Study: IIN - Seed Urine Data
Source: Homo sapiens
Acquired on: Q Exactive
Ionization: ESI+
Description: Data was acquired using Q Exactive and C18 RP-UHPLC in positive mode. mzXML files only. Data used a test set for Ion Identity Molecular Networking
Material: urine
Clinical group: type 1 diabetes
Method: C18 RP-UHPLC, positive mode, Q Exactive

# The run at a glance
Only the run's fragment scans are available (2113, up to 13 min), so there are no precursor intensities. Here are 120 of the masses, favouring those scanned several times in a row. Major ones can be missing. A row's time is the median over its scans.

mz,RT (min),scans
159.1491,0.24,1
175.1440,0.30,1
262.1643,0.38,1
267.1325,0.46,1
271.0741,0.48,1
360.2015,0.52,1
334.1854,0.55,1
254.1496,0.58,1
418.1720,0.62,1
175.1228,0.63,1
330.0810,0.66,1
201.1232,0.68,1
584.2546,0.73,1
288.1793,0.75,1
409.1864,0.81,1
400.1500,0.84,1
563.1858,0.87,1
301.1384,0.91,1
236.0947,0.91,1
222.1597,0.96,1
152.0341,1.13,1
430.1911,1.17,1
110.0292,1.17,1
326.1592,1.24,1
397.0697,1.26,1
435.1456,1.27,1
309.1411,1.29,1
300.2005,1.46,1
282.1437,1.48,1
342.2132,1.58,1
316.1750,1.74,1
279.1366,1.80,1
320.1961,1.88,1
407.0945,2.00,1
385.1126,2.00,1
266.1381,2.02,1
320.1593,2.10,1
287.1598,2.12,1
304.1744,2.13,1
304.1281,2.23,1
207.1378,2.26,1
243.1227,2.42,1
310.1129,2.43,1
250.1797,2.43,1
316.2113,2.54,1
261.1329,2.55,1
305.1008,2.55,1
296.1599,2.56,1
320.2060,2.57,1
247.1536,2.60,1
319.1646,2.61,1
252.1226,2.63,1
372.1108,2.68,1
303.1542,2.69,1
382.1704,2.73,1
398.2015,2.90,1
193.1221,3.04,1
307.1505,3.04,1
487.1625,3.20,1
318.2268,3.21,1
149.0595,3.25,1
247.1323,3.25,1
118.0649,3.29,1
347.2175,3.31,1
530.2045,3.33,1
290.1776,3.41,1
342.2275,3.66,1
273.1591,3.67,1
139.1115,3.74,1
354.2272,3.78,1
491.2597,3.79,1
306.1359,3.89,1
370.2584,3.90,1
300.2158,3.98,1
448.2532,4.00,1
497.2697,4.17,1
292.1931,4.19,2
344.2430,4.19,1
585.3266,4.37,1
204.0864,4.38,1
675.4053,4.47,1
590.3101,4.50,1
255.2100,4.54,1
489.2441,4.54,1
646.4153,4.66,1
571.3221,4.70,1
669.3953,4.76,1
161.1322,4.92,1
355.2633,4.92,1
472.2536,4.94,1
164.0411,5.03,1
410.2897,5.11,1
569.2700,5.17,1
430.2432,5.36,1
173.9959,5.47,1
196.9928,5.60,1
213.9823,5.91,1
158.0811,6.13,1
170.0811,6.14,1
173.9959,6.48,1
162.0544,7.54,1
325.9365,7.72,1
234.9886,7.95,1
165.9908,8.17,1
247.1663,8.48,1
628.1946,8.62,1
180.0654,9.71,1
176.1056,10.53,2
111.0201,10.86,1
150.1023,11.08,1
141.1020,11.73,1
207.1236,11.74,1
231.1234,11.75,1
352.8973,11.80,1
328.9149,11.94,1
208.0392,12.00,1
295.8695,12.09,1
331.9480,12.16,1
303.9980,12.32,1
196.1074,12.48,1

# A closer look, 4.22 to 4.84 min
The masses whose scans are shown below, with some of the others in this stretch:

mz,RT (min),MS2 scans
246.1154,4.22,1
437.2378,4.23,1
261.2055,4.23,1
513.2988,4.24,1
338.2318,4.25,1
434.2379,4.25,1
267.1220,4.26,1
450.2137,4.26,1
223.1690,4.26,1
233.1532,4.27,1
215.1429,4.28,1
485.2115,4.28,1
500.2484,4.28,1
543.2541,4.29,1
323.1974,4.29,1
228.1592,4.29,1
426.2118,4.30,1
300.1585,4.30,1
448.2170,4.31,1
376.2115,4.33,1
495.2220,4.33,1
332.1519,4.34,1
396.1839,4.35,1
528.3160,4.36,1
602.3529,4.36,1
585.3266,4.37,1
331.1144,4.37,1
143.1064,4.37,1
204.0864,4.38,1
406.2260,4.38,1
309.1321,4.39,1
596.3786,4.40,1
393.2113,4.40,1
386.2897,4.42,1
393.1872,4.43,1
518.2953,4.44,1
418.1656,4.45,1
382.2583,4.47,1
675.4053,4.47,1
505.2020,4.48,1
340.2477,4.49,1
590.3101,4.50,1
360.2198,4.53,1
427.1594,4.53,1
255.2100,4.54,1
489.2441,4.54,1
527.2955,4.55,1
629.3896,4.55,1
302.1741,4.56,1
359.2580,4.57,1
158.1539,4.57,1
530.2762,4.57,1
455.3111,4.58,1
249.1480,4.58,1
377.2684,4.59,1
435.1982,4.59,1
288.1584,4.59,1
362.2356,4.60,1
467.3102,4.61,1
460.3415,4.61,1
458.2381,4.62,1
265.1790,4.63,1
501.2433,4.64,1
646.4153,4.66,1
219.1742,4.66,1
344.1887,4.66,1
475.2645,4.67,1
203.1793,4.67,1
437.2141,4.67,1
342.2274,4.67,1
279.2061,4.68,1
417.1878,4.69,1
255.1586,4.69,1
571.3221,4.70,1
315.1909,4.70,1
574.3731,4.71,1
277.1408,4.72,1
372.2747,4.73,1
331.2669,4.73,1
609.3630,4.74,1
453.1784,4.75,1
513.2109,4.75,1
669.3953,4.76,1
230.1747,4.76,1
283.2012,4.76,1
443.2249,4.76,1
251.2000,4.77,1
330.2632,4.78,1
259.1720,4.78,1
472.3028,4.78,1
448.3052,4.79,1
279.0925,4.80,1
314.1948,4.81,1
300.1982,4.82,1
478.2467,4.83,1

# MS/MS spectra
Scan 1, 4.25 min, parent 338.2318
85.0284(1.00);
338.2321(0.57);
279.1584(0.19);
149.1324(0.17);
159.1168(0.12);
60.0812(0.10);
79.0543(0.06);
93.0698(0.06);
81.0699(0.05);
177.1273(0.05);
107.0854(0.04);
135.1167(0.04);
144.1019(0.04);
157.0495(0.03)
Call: Level 3: CAR 12:3 | C19H31NO4 | [M+H]+.
Peaks: 338.2321 = C19H32NO4+ (precursor); 279.1584 = C16H23O4+ (C3H9N lost); 177.1273 = C12H17O+ (C7H15NO3 lost); 159.1168 = C12H15+ (C7H17NO4 lost); 149.1324 = C11H17+ (C8H15NO4 lost); 107.0854 = C8H11+; 93.0698 = C7H9+; 85.0284 = C4H5O2+; 81.0699 = C6H9+; 79.0543 = C6H7+; 60.0812 = C3H10N+

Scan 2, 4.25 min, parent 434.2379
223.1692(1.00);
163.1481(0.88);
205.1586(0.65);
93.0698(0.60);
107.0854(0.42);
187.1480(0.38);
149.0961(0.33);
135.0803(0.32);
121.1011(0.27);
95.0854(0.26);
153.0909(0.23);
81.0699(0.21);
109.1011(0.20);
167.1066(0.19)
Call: Ion C20H36NO9+, likely [M+NH4]+ of C20H32O9; structure open. Confidence 0.99.
Peaks: 223.1692 = C14H23O2+; 205.1586 = C14H21O+; 187.1480 = C14H19+; 167.1066 = C10H15O2+; 163.1481 = C12H19+; 153.0909 = C9H13O2+; 149.0961 = C10H13O+; 135.0803 = C9H11O+; 121.1011 = C9H13+; 109.1011 = C8H13+; 107.0854 = C8H11+; 95.0854 = C7H11+; 93.0698 = C7H9+; 81.0699 = C6H9+

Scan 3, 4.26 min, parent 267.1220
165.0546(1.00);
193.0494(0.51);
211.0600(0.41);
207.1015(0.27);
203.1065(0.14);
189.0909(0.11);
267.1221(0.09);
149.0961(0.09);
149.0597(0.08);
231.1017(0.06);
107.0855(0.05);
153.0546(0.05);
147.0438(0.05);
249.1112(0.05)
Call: The ion is C14H19O5+. Confidence 1.00.
Peaks: 267.1221 = C14H19O5+ (precursor); 249.1112 = C14H17O4+ (H2O lost); 231.1017 = C14H15O3+ (2 H2O lost); 211.0600 = C10H11O5+ (C4H8 lost); 207.1015 = C12H15O3+ (C2H4O2 lost); 203.1065 = C13H15O2+ (CH2O2 + H2O lost); 193.0494 = C10H9O4+ (C4H10O lost); 189.0909 = C12H13O2+ (C2H6O3 lost); 165.0546 = C9H9O3+ (C5H10O2 lost); 153.0546 = C8H9O3+ (C6H10O2 lost); 149.0961 = C10H13O+ (C4H6O4 lost); 149.0597 = C9H9O2+ (C5H10O3 lost); 147.0438 = C9H7O2+ (C5H12O3 lost); 107.0855 = C8H11+ (C6H8O5 lost)

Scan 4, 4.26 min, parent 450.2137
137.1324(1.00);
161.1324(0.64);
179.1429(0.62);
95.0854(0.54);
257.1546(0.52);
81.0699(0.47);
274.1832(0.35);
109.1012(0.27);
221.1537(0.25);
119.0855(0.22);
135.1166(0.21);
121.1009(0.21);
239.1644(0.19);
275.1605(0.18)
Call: Precursor loses C6H8O6 to 274.1832. Small ions: 161.1324 C12H17+, 137.1324 C10H17+, 135.1166 C10H15+, 121.1009 C9H13+, 119.0855 C9H11+, 109.1012 C8H13+, 95.0854 C7H11+, 81.0699 C6H9+. No confident formula. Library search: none.

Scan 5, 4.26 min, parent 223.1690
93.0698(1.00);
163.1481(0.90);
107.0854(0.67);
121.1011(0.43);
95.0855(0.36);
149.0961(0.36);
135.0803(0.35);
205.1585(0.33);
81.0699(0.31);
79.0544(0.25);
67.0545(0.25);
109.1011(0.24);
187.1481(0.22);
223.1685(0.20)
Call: The ion is C14H23O2+. Confidence 1.00.
Peaks: 223.1685 = C14H23O2+ (precursor); 205.1585 = C14H21O+ (H2O lost); 187.1481 = C14H19+ (2 H2O lost); 163.1481 = C12H19+ (C2H4O2 lost); 149.0961 = C10H13O+ (C4H10O lost); 135.0803 = C9H11O+ (C5H12O lost); 121.1011 = C9H13+ (C5H10O2 lost); 109.1011 = C8H13+ (C6H10O2 lost); 107.0854 = C8H11+ (C6H12O2 lost); 95.0855 = C7H11+ (C7H12O2 lost); 93.0698 = C7H9+ (C7H14O2 lost); 81.0699 = C6H9+ (C8H14O2 lost); 79.0544 = C6H7+ (C8H16O2 lost); 67.0545 = C5H7+ (C9H16O2 lost)

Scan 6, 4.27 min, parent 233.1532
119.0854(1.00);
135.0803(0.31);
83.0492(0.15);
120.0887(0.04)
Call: The ion is C15H21O2+. Confidence 1.00.
Peaks: 135.0803 = C9H11O+ (C6H10O lost); 119.0854 = C9H11+ (C6H10O2 lost); 83.0492 = C5H7O+ (C10H14O lost)

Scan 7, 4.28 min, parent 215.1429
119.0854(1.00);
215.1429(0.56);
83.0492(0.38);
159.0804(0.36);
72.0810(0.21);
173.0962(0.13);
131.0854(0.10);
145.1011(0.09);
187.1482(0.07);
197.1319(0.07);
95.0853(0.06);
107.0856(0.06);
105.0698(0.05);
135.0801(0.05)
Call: The ion is C15H19O+. Confidence 1.00.
Peaks: 215.1429 = C15H19O+ (precursor); 197.1319 = C15H17+ (H2O lost); 187.1482 = C14H19+ (CO lost); 173.0962 = C12H13O+ (C3H6 lost); 159.0804 = C11H11O+ (C4H8 lost); 145.1011 = C11H13+ (C4H6O lost); 135.0801 = C9H11O+ (C6H8 lost); 131.0854 = C10H11+ (C5H8O lost); 119.0854 = C9H11+ (C6H8O lost); 107.0856 = C8H11+ (C7H8O lost); 105.0698 = C8H9+ (C7H10O lost); 95.0853 = C7H11+ (C8H8O lost); 83.0492 = C5H7O+ (C10H12 lost)

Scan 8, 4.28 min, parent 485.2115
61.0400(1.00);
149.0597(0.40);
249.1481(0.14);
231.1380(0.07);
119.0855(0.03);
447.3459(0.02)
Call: Ranked ion formulas (unconfirmed): C22H33N2O10+ 0.20. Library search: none.

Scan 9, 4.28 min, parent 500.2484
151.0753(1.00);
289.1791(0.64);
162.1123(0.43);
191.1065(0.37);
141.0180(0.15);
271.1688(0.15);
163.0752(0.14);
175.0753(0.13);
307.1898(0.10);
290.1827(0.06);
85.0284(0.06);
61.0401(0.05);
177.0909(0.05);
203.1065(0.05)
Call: The ion is C24H38NO10+. Confidence 0.99.
Peaks: 307.1898 = C18H27O4+ (C6H11NO6 lost); 289.1791 = C18H25O3+; 271.1688 = C18H23O2+; 203.1065 = C13H15O2+; 191.1065 = C12H15O2+; 177.0909 = C11H13O2+; 175.0753 = C11H11O2+; 163.0752 = C10H11O2+; 162.1123 = C7H16NO3+; 151.0753 = C9H11O2+; 141.0180 = C6H5O4+; 85.0284 = C4H5O2+

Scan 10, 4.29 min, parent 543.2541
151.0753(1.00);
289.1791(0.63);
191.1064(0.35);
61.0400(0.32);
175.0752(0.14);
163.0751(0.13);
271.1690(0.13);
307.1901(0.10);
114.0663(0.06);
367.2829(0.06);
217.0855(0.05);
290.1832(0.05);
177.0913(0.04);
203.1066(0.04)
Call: Ranked ion formulas (unconfirmed): C25H39N2O11+ 0.53. If C25H39N2O11+: assigned product ions: 367.2829 C22H39O4+, 307.1901 C18H27O4+, 289.1791 C18H25O3+, 271.1690 C18H23O2+, 217.0855 C13H13O3+, 191.1064 C12H15O2+, 177.0913 C11H13O2+, 175.0752 C11H11O2+, 163.0751 C10H11O2+, 151.0753 C9H11O2+. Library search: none.

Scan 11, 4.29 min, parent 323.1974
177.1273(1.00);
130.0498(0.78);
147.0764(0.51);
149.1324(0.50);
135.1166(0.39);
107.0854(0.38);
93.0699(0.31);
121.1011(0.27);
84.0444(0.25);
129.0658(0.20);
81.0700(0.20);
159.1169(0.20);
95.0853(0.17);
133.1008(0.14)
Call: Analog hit: FA 11:2 amide of glutamine | [M+H]+ | delta +12.0000 | +C. So [M+H]+ of C17H26N2O4. The formula is firmer than the structure.
Peaks: 177.1273 = C12H17O+ (C5H10N2O3 lost); 159.1169 = C12H15+ (C5H12N2O4 lost); 149.1324 = C11H17+ (C6H10N2O4 lost); 147.0764 = C5H11N2O3+ (C12H16O lost); 135.1166 = C10H15+ (C7H12N2O4 lost); 133.1008 = C10H13+ (C7H14N2O4 lost); 130.0498 = C5H8NO3+ (C12H19NO lost); 129.0658 = C5H9N2O2+ (C12H18O2 lost); 121.1011 = C9H13+; 107.0854 = C8H11+; 95.0853 = C7H11+; 93.0699 = C7H9+; 84.0444 = C4H6NO+; 81.0700 = C6H9+

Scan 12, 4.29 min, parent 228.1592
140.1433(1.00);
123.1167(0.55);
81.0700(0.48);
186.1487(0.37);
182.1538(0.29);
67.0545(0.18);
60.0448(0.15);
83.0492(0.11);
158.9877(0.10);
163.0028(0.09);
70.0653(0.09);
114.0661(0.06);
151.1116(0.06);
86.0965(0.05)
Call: Ion C12H22NO3+, likely [M+H]+ of C12H21NO3; structure open. Confidence 0.98. Class: Carboxylic acids and derivatives.
Peaks: 186.1487 = C10H20NO2+ (C2H2O lost); 182.1538 = C11H20NO+ (CH2O2 lost); 151.1116 = C10H15O+ (C2H7NO2 lost); 140.1433 = C9H18N+ (C3H4O3 lost); 123.1167 = C9H15+ (C3H7NO3 lost); 86.0965 = C5H12N+ (C7H10O3 lost); 83.0492 = C5H7O+ (C7H15NO2 lost); 81.0700 = C6H9+ (C6H13NO3 lost); 70.0653 = C4H8N+ (C8H14O3 lost); 67.0545 = C5H7+ (C7H15NO3 lost); 60.0448 = C2H6NO+ (C10H16O2 lost)
Chance of each structure for C12H21NO3 [M+H]+: CCCCCC=CCC(NC(C)=O)C(=O)O (in silico), p=13%; other, p=87%

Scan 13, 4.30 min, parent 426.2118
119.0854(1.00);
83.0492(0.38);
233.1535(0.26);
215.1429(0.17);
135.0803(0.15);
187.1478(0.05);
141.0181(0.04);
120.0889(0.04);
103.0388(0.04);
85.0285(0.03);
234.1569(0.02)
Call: Ion C21H32NO8+, likely [M+NH4]+ of C21H28O8; structure open. Confidence 0.99.
Peaks: 233.1535 = C15H21O2+ (C6H11NO6 lost); 215.1429 = C15H19O+; 187.1478 = C14H19+; 141.0181 = C6H5O4+; 135.0803 = C9H11O+; 119.0854 = C9H11+; 83.0492 = C5H7O+

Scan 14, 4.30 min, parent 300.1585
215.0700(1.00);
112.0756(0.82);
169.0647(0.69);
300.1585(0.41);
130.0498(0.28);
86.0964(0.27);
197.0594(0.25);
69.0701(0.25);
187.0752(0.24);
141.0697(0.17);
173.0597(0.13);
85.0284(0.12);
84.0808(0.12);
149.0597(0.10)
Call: Ion C18H22NO3+, likely [M+H]+ of C18H21NO3; structure open. Confidence 0.92.
Peaks: 300.1585 = C18H22NO3+ (precursor); 215.0700 = C13H11O3+ (C5H11N lost); 197.0594 = C13H9O2+ (C5H13NO lost); 187.0752 = C12H11O2+ (C6H11NO lost); 173.0597 = C11H9O2+ (C7H13NO lost); 169.0647 = C12H9O+ (C6H13NO2 lost); 149.0597 = C9H9O2+ (C9H13NO lost); 141.0697 = C11H9+ (C7H13NO3 lost); 130.0498 = C5H8NO3+ (C13H14 lost); 112.0756 = C6H10NO+ (C12H12O2 lost); 86.0964 = C5H12N+; 85.0284 = C4H5O2+; 84.0808 = C5H10N+; 69.0701 = C5H9+
Chance of each structure for C18H21NO3 [M+H]+: O=C(C=CC=CC=Cc1ccc(O)c(O)c1)N1CCCCC1, p=44%; O=C(CC=CC=Cc1ccc2c(c1)OCO2)N1CCCCC1, p=3%; other, p=53%

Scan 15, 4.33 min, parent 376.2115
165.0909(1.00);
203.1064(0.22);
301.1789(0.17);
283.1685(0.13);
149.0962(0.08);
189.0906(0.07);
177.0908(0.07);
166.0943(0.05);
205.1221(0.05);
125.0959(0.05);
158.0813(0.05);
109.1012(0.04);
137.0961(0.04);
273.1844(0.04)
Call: The ion is C21H30NO5+. Confidence 0.96.
Peaks: 301.1789 = C19H25O3+ (C2H5NO2 lost); 283.1685 = C19H23O2+ (C2H7NO3 lost); 273.1844 = C18H25O2+ (C3H5NO3 lost); 205.1221 = C13H17O2+ (C8H13NO3 lost); 203.1064 = C13H15O2+ (C8H15NO3 lost); 189.0906 = C12H13O2+ (C9H17NO3 lost); 177.0908 = C11H13O2+ (C10H17NO3 lost); 165.0909 = C10H13O2+; 158.0813 = C7H12NO3+; 149.0962 = C10H13O+; 137.0961 = C9H13O+; 125.0959 = C8H13O+; 109.1012 = C8H13+

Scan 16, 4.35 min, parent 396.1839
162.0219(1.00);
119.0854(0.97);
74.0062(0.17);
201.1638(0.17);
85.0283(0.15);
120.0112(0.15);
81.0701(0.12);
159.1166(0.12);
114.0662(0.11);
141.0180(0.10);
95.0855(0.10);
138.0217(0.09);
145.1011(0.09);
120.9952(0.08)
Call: Ranked ion formulas (unconfirmed): C20H30NO5S+ 0.80. Top candidate: [M+H]+ of C20H29NO5S. If C20H30NO5S+: fragments: 201.1638 C15H21+, 162.0219 C5H8NO3S+, 159.1166 C12H15+, 145.1011 C11H13+, 141.0180 C6H5O4+, 138.0217 C3H8NO3S+, 120.9952 C3H5O3S+, 120.0112 C3H6NO2S+, 119.0854 C9H11+, 95.0855 C7H11+, 85.0283 C4H5O2+, 81.0701 C6H9+, 74.0062 C2H4NS+. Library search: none.

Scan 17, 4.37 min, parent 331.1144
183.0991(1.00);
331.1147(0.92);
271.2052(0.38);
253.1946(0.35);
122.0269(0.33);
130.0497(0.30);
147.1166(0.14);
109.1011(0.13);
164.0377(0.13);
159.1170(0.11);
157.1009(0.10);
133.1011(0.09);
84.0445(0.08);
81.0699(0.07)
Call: [M+Na]+ of C16H20O6; a weak lead is Mono-(2-ethyl-5-carboxypentyl) phthalate, CCC(CCCC(=O)O)COC(=O)c1ccccc1C(=O)O or something close to it.

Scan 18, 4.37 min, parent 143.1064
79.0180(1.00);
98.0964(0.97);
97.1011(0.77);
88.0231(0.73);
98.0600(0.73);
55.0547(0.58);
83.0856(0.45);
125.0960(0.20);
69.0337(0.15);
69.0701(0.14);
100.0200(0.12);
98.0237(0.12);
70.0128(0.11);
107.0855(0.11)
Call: Ion C8H15O2+, likely [M+H]+ of C8H14O2; structure open. Some main peaks are unassigned, so the spectrum may be mixed.

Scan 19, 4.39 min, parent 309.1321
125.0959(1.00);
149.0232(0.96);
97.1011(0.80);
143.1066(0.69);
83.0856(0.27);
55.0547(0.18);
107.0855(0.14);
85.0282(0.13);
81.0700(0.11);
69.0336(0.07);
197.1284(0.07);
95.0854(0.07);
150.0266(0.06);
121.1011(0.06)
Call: Appears at about the same time as scan 17, and together they fit one molecule, C16H20O6, as [M+Na]+ there and [M+H]+ here. [M+H]+ of C16H20O6; probably Mono-(2-ethyl-5-carboxypentyl) phthalate, CCC(CCCC(=O)O)COC(=O)c1ccccc1C(=O)O or a near isomer. Confidence 0.79.
Peaks: 149.0232 = C8H5O3+ (C8H16O3 lost); 143.1066 = C8H15O2+ (C8H6O4 lost); 125.0959 = C8H13O+ (C8H8O5 lost); 121.1011 = C9H13+ (C7H8O6 lost); 107.0855 = C8H11+; 97.1011 = C7H13+; 95.0854 = C7H11+; 85.0282 = C4H5O2+; 83.0856 = C6H11+; 81.0700 = C6H9+; 69.0336 = C4H5O+; 55.0547 = C4H7+
Chance of each structure for C16H20O6 [M+H]+: Mono-(2-ethyl-5-carboxypentyl) phthalate, CCC(CCCC(=O)O)COC(=O)c1ccccc1C(=O)O, p=48%; mono[2-(carboxymethyl)hexyl] phthalate, CCCCC(COC(=O)c1ccccc1C(=O)O)CC(=O)O, p=18%; mono(7-carboxyheptyl) phthalate, O=C(O)CCCCCCCOC(=O)c1ccccc1C(=O)O, p=4%; Mono(2-ethyl-5-carboxypentyl) terephthalate, CCC(CCCC(=O)O)COC(=O)c1ccc(C(=O)O)cc1, p=3%; other, p=27%

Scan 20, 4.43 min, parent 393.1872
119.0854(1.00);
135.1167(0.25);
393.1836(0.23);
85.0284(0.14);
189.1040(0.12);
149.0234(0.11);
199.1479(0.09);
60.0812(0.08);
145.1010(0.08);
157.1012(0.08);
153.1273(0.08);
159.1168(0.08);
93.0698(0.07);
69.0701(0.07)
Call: Small ions: 159.1168 C12H15+, 157.1012 C12H13+, 153.1273 C10H17O+, 145.1010 C11H13+, 135.1167 C10H15+, 119.0854 C9H11+, 93.0698 C7H9+, 85.0284 C4H5O2+, 69.0701 C5H9+, 60.0812 C3H10N+. Ranked ion formulas (unconfirmed): C16H29N2O9+ 0.10. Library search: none.

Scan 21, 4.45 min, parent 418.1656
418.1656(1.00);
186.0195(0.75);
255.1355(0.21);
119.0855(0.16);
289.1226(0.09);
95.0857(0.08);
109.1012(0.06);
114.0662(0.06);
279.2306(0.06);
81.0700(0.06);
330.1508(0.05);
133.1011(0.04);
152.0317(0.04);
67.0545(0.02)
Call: Ion C20H29NNaO5S+, likely [M+Na]+ of C20H29NO5S; structure open. Confidence 0.99.
Peaks: 418.1656 = C20H29NNaO5S+ (precursor); 289.1226 = C15H22NaO2S+ (C5H7NO3 lost); 255.1355 = C15H20NaO2+ (C5H9NO3S lost); 186.0195 = C5H9NNaO3S+; 152.0317 = C5H7NNaO3+; 133.1011 = C10H13+; 119.0855 = C9H11+; 109.1012 = C8H13+; 95.0857 = C7H11+; 81.0700 = C6H9+

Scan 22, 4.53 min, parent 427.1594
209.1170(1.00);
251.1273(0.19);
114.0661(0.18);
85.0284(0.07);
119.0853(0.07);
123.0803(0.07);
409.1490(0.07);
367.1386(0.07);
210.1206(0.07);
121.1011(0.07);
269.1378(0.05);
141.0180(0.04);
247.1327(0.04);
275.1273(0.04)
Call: The ion is C20H27O10+. Confidence 0.98.
Peaks: 409.1490 = C20H25O9+ (H2O lost); 367.1386 = C18H23O8+ (C2H4O2 lost); 269.1378 = C14H21O5+ (C6H6O5 lost); 251.1273 = C14H19O4+ (C6H8O6 lost); 247.1327 = C15H19O3+ (C5H8O7 lost); 209.1170 = C12H17O3+; 141.0180 = C6H5O4+; 123.0803 = C8H11O+; 121.1011 = C9H13+; 119.0853 = C9H11+; 85.0284 = C4H5O2+

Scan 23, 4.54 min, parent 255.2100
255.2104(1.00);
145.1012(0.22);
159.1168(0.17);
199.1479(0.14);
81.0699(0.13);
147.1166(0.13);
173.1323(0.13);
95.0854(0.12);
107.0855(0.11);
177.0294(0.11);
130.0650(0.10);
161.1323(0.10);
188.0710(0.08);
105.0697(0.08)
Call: The ion is C19H27+. Confidence 1.00. Class: Steroids and steroid derivatives.
Peaks: 255.2104 = C19H27+ (precursor); 199.1479 = C15H19+ (C4H8 lost); 173.1323 = C13H17+ (C6H10 lost); 161.1323 = C12H17+ (C7H10 lost); 159.1168 = C12H15+ (C7H12 lost); 147.1166 = C11H15+ (C8H12 lost); 145.1012 = C11H13+ (C8H14 lost); 107.0855 = C8H11+ (C11H16 lost); 105.0697 = C8H9+ (C11H18 lost); 95.0854 = C7H11+ (C12H16 lost); 81.0699 = C6H9+ (C13H18 lost)

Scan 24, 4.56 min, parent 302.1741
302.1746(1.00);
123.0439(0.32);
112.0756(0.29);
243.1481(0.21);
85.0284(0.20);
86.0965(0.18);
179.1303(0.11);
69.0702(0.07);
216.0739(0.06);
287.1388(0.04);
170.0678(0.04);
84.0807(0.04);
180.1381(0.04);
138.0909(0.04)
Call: Ion C18H24NO3+, likely [M+H]+ of C18H23NO3; structure open. Confidence 0.95.
Peaks: 302.1746 = C18H24NO3+ (precursor); 180.1381 = C11H18NO+ (C7H6O2 lost); 179.1303 = C11H17NO+•; 138.0909 = C8H12NO+ (C10H12O2 lost); 123.0439 = C7H7O2+ (C11H17NO lost); 112.0756 = C6H10NO+ (C12H14O2 lost); 86.0965 = C5H12N+; 85.0284 = C4H5O2+; 84.0807 = C5H10N+; 69.0702 = C5H9+
Chance of each structure for C18H23NO3 [M+H]+: O=C(C=CC=CCCc1ccc(O)c(O)c1)N1CCCCC1 (in silico), p=18%; other, p=82%

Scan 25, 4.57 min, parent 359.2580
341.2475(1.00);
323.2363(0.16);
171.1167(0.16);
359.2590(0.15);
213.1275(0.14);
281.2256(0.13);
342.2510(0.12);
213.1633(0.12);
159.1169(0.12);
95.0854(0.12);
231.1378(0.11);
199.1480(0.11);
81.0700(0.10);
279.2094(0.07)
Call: The ion is C23H35O3+. Confidence 1.00. Class: Steroids and steroid derivatives.
Peaks: 359.2590 = C23H35O3+ (precursor); 341.2475 = C23H33O2+ (H2O lost); 323.2363 = C23H31O+ (2 H2O lost); 281.2256 = C21H29+ (C2H6O3 lost); 279.2094 = C21H27+; 231.1378 = C15H19O2+ (C8H16O lost); 213.1633 = C16H21+ (C7H14O3 lost); 213.1275 = C15H17O+ (C8H18O2 lost); 199.1480 = C15H19+ (C8H16O3 lost); 171.1167 = C13H15+ (C10H20O3 lost); 159.1169 = C12H15+; 95.0854 = C7H11+; 81.0700 = C6H9+

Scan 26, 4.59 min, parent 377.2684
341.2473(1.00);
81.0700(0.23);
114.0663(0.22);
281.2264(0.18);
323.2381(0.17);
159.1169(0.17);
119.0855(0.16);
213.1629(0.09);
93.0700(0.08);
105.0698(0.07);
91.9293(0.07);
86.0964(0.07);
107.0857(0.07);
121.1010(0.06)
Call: Tentatively Norcholic acid, CC(CC(=O)O)C1CCC2C3C(O)CC4CC(O)CCC4(C)C3CC(O)C12C (C23H38O5, [M+H-H2O]+). Confidence 0.56. Class: Steroids and steroid derivatives.
Peaks: 341.2473 = C23H33O2+ (2 H2O lost); 323.2381 = C23H31O+ (3 H2O lost); 281.2264 = C21H29+; 213.1629 = C16H21+ (C7H16O4 lost); 159.1169 = C12H15+; 121.1010 = C9H13+; 119.0855 = C9H11+; 107.0857 = C8H11+; 105.0698 = C8H9+; 93.0700 = C7H9+; 81.0700 = C6H9+
Chance of each structure: Norcholic acid, CC(CC(=O)O)C1CCC2C3C(O)CC4CC(O)CCC4(C)C3CC(O)C12C as [M+H-H2O]+, p=56%; Noravicholic acid, CC(CC(=O)O)C1C(O)CC2C3C(O)CC4CC(O)CCC4(C)C3CCC21C as [M+H-H2O]+, p=6%; CC(CC(=O)O)C1CCC2C3C=CC4CC(O)CCC4(C)C3CC(O)C12C as [M+H]+, p=5%; Norhyocholic acid, CC(CC(=O)O)C1CCC2C3C(O)C(O)C4CC(O)CCC4(C)C3CCC12C as [M+H-H2O]+, p=3%; other, p=30%

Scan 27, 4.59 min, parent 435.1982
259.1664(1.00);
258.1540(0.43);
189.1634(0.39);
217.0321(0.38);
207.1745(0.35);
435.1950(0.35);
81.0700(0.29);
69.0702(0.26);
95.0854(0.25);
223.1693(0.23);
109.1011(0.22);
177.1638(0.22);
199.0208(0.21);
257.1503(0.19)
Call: Ion C21H32NaO8+, likely [M+Na]+ of C21H32O8; structure open. Confidence 0.98.
Peaks: 435.1950 = C21H32NaO8+ (precursor); 259.1664 = C15H24NaO2+ (C6H8O6 lost); 257.1503 = C15H22NaO2+ (C6H10O6 lost); 223.1693 = C14H23O2+; 217.0321 = C6H10NaO7+; 207.1745 = C14H23O+; 199.0208 = C6H8NaO6+; 189.1634 = C14H21+; 177.1638 = C13H21+; 109.1011 = C8H13+; 95.0854 = C7H11+; 81.0700 = C6H9+; 69.0702 = C5H9+

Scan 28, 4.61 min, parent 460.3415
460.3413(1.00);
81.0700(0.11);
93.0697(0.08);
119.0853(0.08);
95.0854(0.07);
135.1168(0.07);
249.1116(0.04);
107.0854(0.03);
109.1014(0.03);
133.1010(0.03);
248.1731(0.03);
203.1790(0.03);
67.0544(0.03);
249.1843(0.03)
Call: Best ion formula, uncertain: C28H46NO4+. Confidence 0.78.
Peaks: 460.3413 = C28H46NO4+ (precursor); 249.1843 = C16H25O2+; 249.1116 = C14H17O4+; 203.1790 = C15H23+; 135.1168 = C10H15+; 133.1010 = C10H13+; 119.0853 = C9H11+; 109.1014 = C8H13+; 107.0854 = C8H11+; 95.0854 = C7H11+; 93.0697 = C7H9+; 81.0700 = C6H9+; 67.0544 = C5H7+

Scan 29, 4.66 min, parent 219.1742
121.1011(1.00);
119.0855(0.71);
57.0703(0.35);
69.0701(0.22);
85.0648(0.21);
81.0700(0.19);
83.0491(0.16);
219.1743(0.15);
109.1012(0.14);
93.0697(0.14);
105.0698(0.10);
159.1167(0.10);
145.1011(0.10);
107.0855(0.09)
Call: The ion is C15H23O+. Confidence 1.00.
Peaks: 219.1743 = C15H23O+ (precursor); 159.1167 = C12H15+ (C3H8O lost); 145.1011 = C11H13+ (C4H10O lost); 121.1011 = C9H13+ (C6H10O lost); 119.0855 = C9H11+ (C6H12O lost); 109.1012 = C8H13+ (C7H10O lost); 107.0855 = C8H11+ (C7H12O lost); 105.0698 = C8H9+ (C7H14O lost); 93.0697 = C7H9+ (C8H14O lost); 85.0648 = C5H9O+ (C10H14 lost); 83.0491 = C5H7O+ (C10H16 lost); 81.0700 = C6H9+ (C9H14O lost); 69.0701 = C5H9+ (C10H14O lost); 57.0703 = C4H9+ (C11H14O lost)

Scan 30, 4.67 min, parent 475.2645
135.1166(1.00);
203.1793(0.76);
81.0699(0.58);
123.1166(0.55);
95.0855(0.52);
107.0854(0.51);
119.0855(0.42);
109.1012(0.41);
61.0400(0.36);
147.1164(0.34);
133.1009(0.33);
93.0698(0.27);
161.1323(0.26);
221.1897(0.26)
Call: Best ion formula, uncertain: C22H39N2O9+. This ion alone may not settle the call. Confidence 0.88.
Peaks: 221.1897 = C15H25O+; 203.1793 = C15H23+; 161.1323 = C12H17+; 147.1164 = C11H15+; 135.1166 = C10H15+; 133.1009 = C10H13+; 123.1166 = C9H15+; 119.0855 = C9H11+; 109.1012 = C8H13+; 107.0854 = C8H11+; 95.0855 = C7H11+; 93.0698 = C7H9+; 81.0699 = C6H9+

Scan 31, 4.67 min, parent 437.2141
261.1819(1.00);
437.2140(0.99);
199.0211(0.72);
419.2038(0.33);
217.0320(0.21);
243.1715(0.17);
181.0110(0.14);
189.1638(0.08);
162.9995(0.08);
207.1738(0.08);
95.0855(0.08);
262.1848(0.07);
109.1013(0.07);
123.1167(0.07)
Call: Ion C21H34NaO8+, likely [M+Na]+ of C21H34O8; structure open. Confidence 0.98.
Peaks: 437.2140 = C21H34NaO8+ (precursor); 419.2038 = C21H32NaO7+ (H2O lost); 261.1819 = C15H26NaO2+ (C6H8O6 lost); 243.1715 = C15H24NaO+ (C6H10O7 lost); 217.0320 = C6H10NaO7+; 207.1738 = C14H23O+; 199.0211 = C6H8NaO6+; 189.1638 = C14H21+; 181.0110 = C6H6NaO5+; 162.9995 = C6H4NaO4+; 123.1167 = C9H15+; 109.1013 = C8H13+; 95.0855 = C7H11+

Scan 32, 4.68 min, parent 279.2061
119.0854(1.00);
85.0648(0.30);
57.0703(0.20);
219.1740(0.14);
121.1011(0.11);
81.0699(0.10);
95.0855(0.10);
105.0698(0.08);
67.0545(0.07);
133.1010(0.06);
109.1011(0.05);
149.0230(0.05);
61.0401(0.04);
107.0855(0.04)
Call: Small ions: 133.1010 C10H13+, 121.1011 C9H13+, 119.0854 C9H11+, 109.1011 C8H13+, 105.0698 C8H9+, 95.0855 C7H11+, 85.0648 C5H9O+, 81.0699 C6H9+, 67.0545 C5H7+, 57.0703 C4H9+. No confident formula. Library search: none.

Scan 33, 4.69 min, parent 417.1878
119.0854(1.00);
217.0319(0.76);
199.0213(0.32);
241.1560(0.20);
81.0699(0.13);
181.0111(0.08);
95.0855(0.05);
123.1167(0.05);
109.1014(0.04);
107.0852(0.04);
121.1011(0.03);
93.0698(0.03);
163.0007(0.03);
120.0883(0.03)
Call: Ion C21H30NaO7+, likely [M+Na]+ of C21H30O7; structure open. Confidence 0.98.
Peaks: 241.1560 = C15H22NaO+ (C6H8O6 lost); 217.0319 = C6H10NaO7+; 199.0213 = C6H8NaO6+; 181.0111 = C6H6NaO5+; 123.1167 = C9H15+; 119.0854 = C9H11+; 109.1014 = C8H13+; 95.0855 = C7H11+; 81.0699 = C6H9+

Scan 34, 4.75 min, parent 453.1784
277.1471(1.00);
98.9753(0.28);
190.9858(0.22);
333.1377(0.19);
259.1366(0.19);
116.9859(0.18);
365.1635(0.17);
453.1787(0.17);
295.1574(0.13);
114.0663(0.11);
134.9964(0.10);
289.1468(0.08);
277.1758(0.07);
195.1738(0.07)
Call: Precursor loses C6H8O6 to 277.1471. Small ions: 114.0663 C4H8N3O+. No confident formula. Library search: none.

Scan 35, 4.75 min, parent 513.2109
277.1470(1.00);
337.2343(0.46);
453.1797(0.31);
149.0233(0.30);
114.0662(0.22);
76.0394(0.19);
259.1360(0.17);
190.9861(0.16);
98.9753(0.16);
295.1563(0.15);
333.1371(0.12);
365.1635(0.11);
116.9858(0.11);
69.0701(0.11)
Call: Small ions: 114.0662 C4H8N3O+, 76.0394 C2H6NO2+, 69.0701 C5H9+. No confident formula. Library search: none.

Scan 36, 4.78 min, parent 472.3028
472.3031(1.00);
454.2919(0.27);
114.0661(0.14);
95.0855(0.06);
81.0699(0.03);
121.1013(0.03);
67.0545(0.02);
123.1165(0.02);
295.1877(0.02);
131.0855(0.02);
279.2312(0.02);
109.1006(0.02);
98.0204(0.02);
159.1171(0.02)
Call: Ion C26H43NNaO5+, likely [M+Na]+ of C26H43NO5; structure open. Confidence 0.91.
Peaks: 472.3031 = C26H43NNaO5+ (precursor); 454.2919 = C26H41NNaO4+ (H2O lost); 295.1877 = C15H28NaO4+ (C11H15NO lost); 279.2312 = C18H31O2+ (C8H12NNaO3 lost); 159.1171 = C12H15+; 131.0855 = C10H11+; 123.1165 = C9H15+; 121.1013 = C9H13+; 109.1006 = C8H13+; 98.0204 = C2H5NNaO2+; 95.0855 = C7H11+; 81.0699 = C6H9+; 67.0545 = C5H7+

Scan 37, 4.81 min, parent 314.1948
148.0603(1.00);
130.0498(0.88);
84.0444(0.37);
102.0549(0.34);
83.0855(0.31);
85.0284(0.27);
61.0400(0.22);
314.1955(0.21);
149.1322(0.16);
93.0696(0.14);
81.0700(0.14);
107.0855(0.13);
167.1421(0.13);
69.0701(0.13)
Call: The ion is C16H28NO5+. Confidence 0.99. Class: Carboxylic acids and derivatives.
Peaks: 314.1955 = C16H28NO5+ (precursor); 167.1421 = C11H19O+ (C5H9NO4 lost); 149.1322 = C11H17+ (C5H11NO5 lost); 148.0603 = C5H10NO4+ (C11H18O lost); 130.0498 = C5H8NO3+ (C11H20O2 lost); 107.0855 = C8H11+; 102.0549 = C4H8NO2+; 93.0696 = C7H9+; 85.0284 = C4H5O2+; 84.0444 = C4H6NO+; 83.0855 = C6H11+; 81.0700 = C6H9+; 69.0701 = C5H9+

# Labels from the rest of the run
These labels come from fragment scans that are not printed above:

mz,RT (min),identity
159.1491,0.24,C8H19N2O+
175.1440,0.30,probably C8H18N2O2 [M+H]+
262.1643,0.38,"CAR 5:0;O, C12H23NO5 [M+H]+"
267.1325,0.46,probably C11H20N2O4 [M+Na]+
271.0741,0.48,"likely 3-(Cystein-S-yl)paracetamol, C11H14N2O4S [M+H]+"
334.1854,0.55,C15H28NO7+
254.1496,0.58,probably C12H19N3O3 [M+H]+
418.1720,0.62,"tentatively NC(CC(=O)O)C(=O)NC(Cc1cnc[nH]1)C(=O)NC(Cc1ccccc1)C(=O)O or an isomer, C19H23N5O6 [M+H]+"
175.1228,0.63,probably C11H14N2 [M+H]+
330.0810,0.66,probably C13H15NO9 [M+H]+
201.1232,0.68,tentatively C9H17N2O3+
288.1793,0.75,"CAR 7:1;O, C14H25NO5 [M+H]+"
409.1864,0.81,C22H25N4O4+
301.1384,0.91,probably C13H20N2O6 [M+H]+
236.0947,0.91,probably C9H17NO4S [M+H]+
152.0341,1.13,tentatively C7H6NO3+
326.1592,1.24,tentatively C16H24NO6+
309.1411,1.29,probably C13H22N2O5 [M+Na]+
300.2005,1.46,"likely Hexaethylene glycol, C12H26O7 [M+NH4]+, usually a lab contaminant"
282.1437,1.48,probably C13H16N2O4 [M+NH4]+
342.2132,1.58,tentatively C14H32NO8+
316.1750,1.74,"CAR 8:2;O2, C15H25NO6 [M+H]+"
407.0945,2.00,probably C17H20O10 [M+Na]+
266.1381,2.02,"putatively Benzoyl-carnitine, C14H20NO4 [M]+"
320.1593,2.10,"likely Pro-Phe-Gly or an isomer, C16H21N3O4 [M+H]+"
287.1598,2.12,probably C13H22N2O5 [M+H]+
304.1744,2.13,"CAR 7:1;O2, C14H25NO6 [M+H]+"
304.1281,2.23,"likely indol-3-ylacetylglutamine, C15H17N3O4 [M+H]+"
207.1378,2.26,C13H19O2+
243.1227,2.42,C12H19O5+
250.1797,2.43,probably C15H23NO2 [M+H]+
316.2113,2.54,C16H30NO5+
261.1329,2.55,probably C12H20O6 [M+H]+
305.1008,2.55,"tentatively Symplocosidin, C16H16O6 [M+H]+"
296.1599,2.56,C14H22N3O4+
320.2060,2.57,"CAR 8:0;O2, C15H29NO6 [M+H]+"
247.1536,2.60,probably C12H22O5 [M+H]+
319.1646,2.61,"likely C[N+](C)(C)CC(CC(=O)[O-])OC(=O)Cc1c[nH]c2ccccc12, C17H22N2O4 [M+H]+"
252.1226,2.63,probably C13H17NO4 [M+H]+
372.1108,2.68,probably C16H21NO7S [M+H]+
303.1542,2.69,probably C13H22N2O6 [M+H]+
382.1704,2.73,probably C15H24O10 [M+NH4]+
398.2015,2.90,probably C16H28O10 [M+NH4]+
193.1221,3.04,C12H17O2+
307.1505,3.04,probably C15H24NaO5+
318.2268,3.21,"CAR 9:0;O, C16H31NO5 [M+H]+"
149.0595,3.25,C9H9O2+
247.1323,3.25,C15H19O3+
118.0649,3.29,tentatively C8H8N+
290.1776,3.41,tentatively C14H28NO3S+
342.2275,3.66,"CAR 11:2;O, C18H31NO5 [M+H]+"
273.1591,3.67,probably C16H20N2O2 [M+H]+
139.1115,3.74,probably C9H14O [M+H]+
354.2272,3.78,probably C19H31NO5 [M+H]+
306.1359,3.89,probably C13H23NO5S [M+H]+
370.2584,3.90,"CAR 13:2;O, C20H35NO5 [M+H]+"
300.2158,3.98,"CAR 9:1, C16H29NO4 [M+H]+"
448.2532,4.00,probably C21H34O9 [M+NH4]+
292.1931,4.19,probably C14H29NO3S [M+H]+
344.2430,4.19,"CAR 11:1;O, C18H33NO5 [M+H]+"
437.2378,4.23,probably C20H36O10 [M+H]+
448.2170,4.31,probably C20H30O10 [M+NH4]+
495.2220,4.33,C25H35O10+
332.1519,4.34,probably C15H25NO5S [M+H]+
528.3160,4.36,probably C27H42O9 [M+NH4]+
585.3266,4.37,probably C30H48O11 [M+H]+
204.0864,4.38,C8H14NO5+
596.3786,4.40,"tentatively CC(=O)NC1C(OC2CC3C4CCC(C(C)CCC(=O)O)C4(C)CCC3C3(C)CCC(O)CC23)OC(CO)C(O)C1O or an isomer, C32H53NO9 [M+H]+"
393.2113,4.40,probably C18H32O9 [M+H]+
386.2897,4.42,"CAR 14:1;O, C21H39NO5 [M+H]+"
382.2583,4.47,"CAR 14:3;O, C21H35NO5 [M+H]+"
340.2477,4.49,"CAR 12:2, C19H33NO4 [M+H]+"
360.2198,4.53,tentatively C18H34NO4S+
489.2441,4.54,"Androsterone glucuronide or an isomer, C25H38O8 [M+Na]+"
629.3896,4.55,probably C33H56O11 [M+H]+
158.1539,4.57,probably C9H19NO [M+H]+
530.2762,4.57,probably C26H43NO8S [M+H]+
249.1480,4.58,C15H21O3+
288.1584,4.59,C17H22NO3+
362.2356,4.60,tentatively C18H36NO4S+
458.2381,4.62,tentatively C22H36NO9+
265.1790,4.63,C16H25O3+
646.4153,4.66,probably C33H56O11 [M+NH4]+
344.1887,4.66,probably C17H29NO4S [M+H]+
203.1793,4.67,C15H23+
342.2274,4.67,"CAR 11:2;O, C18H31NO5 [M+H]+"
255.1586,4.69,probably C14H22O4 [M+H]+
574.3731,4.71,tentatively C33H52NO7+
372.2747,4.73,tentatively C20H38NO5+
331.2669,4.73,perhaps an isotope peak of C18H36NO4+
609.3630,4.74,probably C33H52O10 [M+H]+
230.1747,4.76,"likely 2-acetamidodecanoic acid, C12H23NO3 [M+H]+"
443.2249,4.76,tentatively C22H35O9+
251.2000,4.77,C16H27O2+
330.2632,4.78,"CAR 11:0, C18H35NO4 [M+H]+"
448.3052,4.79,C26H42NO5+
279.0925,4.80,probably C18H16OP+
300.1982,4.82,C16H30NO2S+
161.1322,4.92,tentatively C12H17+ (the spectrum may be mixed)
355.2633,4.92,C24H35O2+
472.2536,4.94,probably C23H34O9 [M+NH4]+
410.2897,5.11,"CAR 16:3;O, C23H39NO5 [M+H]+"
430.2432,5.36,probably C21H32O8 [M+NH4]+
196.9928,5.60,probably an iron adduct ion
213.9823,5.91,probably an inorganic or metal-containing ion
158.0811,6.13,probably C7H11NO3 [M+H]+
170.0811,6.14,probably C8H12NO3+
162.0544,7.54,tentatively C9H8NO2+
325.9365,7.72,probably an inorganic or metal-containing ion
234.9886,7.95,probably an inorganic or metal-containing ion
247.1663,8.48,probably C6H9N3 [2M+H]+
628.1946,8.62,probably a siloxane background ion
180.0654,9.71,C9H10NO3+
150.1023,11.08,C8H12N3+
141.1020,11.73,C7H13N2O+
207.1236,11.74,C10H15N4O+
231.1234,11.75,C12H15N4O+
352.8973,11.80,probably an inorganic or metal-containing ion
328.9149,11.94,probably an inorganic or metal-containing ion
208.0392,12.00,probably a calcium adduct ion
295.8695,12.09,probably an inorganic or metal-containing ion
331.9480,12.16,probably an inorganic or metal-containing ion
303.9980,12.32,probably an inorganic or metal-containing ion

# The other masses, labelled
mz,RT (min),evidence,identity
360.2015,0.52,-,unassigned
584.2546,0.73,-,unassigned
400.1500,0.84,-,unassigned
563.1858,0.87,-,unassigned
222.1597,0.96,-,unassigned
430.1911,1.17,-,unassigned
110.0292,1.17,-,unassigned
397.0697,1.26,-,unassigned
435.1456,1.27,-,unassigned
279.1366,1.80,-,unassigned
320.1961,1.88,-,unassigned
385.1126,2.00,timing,probably [M+H]+ of the molecule that gives 407.0945 (C17H20O10)
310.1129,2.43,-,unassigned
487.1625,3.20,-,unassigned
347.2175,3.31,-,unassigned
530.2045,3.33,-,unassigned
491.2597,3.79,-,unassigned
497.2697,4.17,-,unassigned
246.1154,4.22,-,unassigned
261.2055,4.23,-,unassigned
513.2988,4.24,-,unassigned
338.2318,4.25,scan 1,"CAR 12:3, C19H31NO4 [M+H]+"
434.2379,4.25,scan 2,probably C20H32O9 [M+NH4]+
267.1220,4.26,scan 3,C14H19O5+
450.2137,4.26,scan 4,unassigned
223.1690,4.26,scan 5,C14H23O2+
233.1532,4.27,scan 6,C15H21O2+
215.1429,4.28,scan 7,C15H19O+
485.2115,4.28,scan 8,unassigned
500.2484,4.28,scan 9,C24H38NO10+
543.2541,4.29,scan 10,unassigned
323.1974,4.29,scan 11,probably C17H26N2O4 [M+H]+
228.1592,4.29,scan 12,probably C12H21NO3 [M+H]+
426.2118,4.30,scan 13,probably C21H28O8 [M+NH4]+
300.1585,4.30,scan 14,probably C18H21NO3 [M+H]+
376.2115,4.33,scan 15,C21H30NO5+
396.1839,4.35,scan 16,unassigned
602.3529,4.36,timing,probably [M+NH4]+ of the molecule that gives 585.3266 (C30H48O11)
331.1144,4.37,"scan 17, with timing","probably [M+Na]+ of the molecule that gives 309.1321 (likely Mono-(2-ethyl-5-carboxypentyl) phthalate or an isomer), usually a lab contaminant"
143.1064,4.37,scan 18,probably C8H14O2 [M+H]+ (the spectrum may be mixed)
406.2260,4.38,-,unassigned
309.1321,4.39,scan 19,"likely Mono-(2-ethyl-5-carboxypentyl) phthalate or an isomer, C16H20O6 [M+H]+, usually a lab contaminant"
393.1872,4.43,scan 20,unassigned
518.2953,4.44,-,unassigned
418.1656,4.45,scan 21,probably C20H29NO5S [M+Na]+
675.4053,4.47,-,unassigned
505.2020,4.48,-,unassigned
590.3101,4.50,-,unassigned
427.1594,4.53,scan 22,C20H27O10+
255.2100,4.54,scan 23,C19H27+
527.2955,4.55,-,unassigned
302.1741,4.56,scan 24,probably C18H23NO3 [M+H]+
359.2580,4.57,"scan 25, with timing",probably [M+H-2H2O]+ of the molecule that gives 377.2684 (tentatively Norcholic acid)
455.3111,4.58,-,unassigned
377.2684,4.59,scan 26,"tentatively Norcholic acid, C23H38O5 [M+H-H2O]+"
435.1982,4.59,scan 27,probably C21H32O8 [M+Na]+
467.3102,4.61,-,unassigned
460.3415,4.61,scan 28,tentatively C28H46NO4+
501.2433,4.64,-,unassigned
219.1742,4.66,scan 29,C15H23O+
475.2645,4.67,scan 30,tentatively C22H39N2O9+
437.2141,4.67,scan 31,probably C21H34O8 [M+Na]+
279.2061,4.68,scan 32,unassigned
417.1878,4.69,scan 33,probably C21H30O7 [M+Na]+
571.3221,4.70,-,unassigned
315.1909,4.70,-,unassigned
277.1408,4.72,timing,probably [M+Na]+ of the molecule that gives 255.1586 (C14H22O4)
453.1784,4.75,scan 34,unassigned
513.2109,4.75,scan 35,unassigned
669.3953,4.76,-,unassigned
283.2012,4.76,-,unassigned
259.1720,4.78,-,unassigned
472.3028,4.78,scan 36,probably C26H43NO5 [M+Na]+
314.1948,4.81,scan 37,C16H28NO5+
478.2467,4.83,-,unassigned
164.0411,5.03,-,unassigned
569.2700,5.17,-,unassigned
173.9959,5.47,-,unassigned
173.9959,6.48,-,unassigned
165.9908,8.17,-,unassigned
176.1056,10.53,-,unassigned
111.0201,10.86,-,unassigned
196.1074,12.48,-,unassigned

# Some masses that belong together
- At 2.00 min, 2 masses probably come from one molecule, C17H20O10: 407.0945 [M+Na]+ and 385.1126 [M+H]+.
- At 4.37 min, 2 masses probably come from one molecule, C30H48O11: 585.3266 [M+H]+ and 602.3529 [M+NH4]+.
- At 4.39 min, 2 masses probably come from one molecule, likely Mono-(2-ethyl-5-carboxypentyl) phthalate or an isomer (C16H20O6), usually a lab contaminant: 309.1321 [M+H]+ and 331.1144 [M+Na]+.
- At 4.59 min, 2 masses probably come from one molecule, tentatively Norcholic acid (C23H38O5): 377.2684 [M+H-H2O]+ and 359.2580 [M+H-2H2O]+.
- At 4.69 min, 2 masses probably come from one molecule, C14H22O4: 255.1586 [M+H]+ and 277.1408 [M+Na]+.